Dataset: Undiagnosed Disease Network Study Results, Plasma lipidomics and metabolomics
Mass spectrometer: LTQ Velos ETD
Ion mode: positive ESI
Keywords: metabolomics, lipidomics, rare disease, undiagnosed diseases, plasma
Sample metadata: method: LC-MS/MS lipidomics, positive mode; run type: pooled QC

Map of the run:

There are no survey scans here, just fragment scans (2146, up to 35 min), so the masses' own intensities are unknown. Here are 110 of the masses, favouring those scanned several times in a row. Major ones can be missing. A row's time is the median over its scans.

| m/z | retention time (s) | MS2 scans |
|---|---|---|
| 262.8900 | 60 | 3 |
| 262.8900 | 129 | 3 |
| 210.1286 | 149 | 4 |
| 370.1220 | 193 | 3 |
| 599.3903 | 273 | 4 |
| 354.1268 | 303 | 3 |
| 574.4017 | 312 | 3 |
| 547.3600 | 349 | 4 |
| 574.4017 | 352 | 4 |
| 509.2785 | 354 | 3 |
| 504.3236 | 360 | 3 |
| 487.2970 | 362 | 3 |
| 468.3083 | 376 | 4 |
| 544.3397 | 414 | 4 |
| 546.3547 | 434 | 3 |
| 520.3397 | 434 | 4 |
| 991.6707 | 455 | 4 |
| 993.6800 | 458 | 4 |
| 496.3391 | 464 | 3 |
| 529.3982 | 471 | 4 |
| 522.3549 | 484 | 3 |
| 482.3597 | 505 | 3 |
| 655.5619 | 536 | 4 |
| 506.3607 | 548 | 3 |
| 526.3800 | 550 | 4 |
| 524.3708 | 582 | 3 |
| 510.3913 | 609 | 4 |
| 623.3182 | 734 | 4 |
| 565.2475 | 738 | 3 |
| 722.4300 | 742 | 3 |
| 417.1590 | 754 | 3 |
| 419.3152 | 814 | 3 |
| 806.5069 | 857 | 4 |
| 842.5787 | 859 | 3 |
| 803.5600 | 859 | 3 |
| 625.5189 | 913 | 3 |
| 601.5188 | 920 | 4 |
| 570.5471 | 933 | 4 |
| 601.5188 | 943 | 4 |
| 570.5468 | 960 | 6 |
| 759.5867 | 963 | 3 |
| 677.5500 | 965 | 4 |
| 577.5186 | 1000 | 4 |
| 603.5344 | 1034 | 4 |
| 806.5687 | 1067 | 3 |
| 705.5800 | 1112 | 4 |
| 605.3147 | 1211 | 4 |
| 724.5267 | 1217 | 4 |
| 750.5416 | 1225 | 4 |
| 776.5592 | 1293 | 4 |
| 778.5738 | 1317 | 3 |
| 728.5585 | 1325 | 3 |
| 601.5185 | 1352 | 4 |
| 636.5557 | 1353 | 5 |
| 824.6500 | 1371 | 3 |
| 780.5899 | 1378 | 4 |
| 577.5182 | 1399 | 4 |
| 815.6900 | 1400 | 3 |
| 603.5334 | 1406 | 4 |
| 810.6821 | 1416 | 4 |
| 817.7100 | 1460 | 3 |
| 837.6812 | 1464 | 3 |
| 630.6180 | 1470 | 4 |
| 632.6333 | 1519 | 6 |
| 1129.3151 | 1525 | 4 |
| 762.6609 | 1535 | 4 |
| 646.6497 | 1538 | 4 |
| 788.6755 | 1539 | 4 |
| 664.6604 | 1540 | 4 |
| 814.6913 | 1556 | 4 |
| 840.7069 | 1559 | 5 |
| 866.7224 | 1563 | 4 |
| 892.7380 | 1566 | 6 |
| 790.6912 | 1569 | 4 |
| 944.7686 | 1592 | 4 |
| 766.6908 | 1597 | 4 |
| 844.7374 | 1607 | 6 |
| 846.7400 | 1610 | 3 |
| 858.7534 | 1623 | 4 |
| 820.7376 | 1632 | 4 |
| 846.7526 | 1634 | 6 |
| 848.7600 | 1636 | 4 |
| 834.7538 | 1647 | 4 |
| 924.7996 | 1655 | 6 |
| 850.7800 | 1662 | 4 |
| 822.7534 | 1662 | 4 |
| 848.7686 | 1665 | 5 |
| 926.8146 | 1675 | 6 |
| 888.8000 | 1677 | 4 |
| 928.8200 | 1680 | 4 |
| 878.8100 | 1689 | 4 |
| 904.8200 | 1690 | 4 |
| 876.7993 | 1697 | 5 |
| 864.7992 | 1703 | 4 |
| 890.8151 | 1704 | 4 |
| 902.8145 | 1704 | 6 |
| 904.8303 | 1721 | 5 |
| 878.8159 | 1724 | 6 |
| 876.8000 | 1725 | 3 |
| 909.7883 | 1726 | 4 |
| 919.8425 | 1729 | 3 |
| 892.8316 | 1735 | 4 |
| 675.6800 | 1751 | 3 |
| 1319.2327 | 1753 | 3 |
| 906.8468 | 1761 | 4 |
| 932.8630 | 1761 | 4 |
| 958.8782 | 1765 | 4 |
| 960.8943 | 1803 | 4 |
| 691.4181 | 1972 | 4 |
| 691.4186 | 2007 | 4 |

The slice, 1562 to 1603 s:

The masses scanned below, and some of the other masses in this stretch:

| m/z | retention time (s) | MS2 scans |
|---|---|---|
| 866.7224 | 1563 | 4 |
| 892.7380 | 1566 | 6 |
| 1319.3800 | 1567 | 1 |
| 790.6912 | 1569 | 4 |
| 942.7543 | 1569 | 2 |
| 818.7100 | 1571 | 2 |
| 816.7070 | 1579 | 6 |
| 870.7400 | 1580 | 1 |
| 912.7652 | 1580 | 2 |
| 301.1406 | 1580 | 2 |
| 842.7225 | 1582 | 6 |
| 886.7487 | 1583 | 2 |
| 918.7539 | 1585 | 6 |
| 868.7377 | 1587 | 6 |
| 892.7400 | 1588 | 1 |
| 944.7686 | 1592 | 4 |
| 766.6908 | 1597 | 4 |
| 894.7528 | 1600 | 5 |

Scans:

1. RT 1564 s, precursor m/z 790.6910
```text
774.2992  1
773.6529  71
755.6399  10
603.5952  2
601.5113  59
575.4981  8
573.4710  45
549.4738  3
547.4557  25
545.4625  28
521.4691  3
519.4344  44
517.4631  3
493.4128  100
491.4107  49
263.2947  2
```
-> Composition C49H92NO6+; not identified further.

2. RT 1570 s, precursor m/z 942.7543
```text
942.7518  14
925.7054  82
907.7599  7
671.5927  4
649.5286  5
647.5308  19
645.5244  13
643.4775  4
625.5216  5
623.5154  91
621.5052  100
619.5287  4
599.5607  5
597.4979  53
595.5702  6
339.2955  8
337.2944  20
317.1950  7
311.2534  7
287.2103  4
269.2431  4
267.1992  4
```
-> Tentative composition C61H100NO6+. This scan alone may not settle the call.

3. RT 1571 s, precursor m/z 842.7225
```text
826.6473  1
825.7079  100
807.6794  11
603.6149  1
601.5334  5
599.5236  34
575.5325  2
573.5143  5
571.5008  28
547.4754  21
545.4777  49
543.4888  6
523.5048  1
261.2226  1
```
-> Tentative composition C53H96NO6+.

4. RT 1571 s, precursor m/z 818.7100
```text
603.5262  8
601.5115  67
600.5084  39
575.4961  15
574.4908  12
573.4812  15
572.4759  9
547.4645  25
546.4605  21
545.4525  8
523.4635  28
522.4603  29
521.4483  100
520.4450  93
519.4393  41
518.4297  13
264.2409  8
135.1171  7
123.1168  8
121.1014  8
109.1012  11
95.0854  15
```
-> Low-mass fragments fit 135.1171 C10H15+, 123.1168 C9H15+, 121.1014 C9H13+, 109.1012 C8H13+, 95.0854 C7H11+. No formula scored well. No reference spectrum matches.

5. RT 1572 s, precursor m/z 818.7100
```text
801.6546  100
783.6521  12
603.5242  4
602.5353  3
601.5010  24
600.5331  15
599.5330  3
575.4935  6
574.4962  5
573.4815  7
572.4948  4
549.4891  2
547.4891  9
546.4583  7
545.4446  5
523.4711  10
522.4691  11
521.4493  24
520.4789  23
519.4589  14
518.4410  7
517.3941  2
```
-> Tentative composition C51H94NO6+. What was isolated is the M+2 isotope of that ion.

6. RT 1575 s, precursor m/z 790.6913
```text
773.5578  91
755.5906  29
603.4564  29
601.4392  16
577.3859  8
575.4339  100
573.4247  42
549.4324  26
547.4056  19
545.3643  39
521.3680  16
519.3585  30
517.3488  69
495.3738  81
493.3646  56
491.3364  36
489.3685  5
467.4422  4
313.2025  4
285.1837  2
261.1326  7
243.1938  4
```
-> Tentative composition C49H92NO6+. Much of the strong signal is not assigned to this ion.

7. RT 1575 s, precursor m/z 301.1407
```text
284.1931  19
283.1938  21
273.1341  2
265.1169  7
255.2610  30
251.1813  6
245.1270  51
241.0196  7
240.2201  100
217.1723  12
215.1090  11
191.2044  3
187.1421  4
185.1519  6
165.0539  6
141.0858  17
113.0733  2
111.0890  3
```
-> Tentative composition C16H22NaO4+. This scan alone may not settle the call. Much of the strong signal is not assigned to this ion.

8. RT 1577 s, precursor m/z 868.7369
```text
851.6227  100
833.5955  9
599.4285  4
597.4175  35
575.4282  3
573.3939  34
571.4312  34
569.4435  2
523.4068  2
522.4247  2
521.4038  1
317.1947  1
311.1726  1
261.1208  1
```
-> Composition C55H98NO6+; not identified further. This scan alone may not settle the call. Much of the strong signal is not assigned to this ion.

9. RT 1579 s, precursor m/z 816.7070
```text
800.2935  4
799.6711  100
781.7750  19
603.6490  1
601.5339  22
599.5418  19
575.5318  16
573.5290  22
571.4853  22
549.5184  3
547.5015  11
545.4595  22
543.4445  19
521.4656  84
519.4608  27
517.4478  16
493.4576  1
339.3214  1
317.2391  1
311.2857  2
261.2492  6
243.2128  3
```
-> Composition C51H94NO6+; not identified further.

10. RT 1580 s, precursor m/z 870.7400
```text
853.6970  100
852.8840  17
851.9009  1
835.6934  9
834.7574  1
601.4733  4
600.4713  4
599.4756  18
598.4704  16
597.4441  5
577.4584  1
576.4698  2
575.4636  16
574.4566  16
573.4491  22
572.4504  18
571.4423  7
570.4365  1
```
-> Tentative composition C55H98NO6+. What was isolated is the M+2 isotope of that ion.

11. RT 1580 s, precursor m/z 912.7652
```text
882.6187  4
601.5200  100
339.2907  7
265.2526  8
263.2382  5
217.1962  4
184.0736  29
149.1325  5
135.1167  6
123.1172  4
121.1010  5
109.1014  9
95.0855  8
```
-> Tentative composition C57H102NO7+.
Annotated peaks:
95.0855 = C7H11+
109.1014 = C8H13+
121.1010 = C9H13+
135.1167 = C10H15+
149.1325 = C11H17+
263.2382 = C18H31O+
265.2526 = C18H33O+
339.2907 = C21H39O3+
601.5200 = C39H69O4+

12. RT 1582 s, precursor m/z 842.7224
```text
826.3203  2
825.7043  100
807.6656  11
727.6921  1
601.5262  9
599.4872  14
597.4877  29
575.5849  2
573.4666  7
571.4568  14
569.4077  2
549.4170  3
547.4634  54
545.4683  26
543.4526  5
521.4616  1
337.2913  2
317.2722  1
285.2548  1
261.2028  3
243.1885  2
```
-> Composition C53H96NO6+; not identified further. This scan alone may not settle the call.

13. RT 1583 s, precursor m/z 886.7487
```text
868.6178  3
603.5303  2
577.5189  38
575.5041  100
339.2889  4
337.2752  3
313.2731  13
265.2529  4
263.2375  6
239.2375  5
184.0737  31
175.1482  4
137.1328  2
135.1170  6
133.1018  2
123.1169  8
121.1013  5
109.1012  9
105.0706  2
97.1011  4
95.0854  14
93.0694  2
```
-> Low-mass fragments fit 135.1170 C10H15+, 123.1169 C9H15+, 121.1013 C9H13+, 109.1012 C8H13+, 95.0854 C7H11+. No formula scored well. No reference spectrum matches.

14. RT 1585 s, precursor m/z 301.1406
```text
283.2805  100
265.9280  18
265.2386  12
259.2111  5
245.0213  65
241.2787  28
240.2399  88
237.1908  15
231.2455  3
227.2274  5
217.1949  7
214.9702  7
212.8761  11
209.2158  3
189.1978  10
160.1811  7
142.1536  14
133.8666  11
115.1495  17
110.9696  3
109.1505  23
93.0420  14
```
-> Tentative composition C16H22NaO4+. This scan alone may not settle the call. Much of the strong signal is not assigned to this ion.

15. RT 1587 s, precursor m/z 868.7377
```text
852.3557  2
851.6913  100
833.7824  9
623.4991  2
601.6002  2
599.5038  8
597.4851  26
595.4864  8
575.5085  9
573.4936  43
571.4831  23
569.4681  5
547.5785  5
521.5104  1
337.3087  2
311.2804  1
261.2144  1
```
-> Composition C55H98NO6+; not identified further.

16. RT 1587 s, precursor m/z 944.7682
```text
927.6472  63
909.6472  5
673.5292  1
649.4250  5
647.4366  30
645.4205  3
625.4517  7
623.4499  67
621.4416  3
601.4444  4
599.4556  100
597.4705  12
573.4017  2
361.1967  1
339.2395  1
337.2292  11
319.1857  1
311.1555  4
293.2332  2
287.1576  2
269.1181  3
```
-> Composition C61H102NO6+; not identified further. This scan alone may not settle the call.

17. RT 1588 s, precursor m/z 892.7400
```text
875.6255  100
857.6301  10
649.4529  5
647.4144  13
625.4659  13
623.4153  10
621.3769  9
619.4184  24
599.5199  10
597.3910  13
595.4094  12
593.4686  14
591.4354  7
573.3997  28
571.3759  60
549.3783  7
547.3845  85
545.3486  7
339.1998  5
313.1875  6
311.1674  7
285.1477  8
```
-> Composition C57H98NO6+; not identified further. This scan alone may not settle the call. Much of the strong signal is not assigned to this ion.

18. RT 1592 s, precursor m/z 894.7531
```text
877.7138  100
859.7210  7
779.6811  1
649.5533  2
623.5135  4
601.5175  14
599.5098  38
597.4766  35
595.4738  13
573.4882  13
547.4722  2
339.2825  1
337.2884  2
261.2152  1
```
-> Composition C57H100NO6+; not identified further.
Annotated peaks:
573.4882 = C37H65O4+
595.4738 = C39H63O4+
597.4766 = C38H63NO4+•
601.5175 = C39H69O4+
859.7210 = C57H95O5+ (H2O + NH3 lost)

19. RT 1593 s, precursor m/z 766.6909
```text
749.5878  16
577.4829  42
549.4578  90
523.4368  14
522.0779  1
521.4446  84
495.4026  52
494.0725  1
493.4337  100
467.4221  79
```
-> Composition C47H92NO6+; not identified further.

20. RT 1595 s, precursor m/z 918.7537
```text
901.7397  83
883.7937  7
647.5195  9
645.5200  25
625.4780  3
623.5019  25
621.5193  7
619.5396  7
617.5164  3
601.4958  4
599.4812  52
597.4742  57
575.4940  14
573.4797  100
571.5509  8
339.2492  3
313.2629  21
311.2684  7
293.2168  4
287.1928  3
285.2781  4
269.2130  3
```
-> Composition C59H100NO6+; not identified further.

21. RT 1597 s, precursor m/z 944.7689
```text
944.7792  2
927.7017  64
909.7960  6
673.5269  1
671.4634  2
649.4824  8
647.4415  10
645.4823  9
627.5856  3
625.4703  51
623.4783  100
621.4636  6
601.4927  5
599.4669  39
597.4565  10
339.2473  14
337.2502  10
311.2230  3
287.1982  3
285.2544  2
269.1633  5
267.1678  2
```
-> Composition C61H102NO6+; not identified further. This scan alone may not settle the call. Much of the strong signal is not assigned to this ion.

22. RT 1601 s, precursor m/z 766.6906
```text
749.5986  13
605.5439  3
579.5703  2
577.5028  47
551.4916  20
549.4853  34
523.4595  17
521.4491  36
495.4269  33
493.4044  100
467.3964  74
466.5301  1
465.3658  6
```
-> Composition C47H92NO6+; not identified further.

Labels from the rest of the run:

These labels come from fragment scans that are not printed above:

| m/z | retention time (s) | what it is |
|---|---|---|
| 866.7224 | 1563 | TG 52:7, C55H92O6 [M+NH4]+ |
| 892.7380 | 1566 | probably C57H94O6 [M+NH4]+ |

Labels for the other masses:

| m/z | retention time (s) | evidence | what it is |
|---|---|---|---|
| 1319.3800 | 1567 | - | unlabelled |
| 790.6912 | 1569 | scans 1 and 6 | probably C49H92NO6+ |
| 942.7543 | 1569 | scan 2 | tentatively C61H100NO6+ |
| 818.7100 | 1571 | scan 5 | perhaps an isotope peak of C51H94NO6+ |
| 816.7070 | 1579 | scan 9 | probably C51H94NO6+ |
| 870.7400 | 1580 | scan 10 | perhaps an isotope peak of C55H98NO6+ |
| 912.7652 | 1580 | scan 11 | tentatively C57H102NO7+ |
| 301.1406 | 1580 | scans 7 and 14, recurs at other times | tentatively C16H22NaO4+ (the spectrum may be mixed) (perhaps background, or a peak's tail) |
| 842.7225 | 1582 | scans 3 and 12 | tentatively C53H96NO6+ |
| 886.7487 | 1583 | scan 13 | unlabelled |
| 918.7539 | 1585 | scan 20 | probably C59H100NO6+ |
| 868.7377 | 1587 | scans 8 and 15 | probably C55H98NO6+ (the spectrum may be mixed) |
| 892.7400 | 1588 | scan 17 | probably C57H98NO6+ (the spectrum may be mixed) |
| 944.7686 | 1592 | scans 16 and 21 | probably C61H102NO6+ |
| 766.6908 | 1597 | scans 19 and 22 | probably C47H92NO6+ |
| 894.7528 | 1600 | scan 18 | C57H100NO6+ |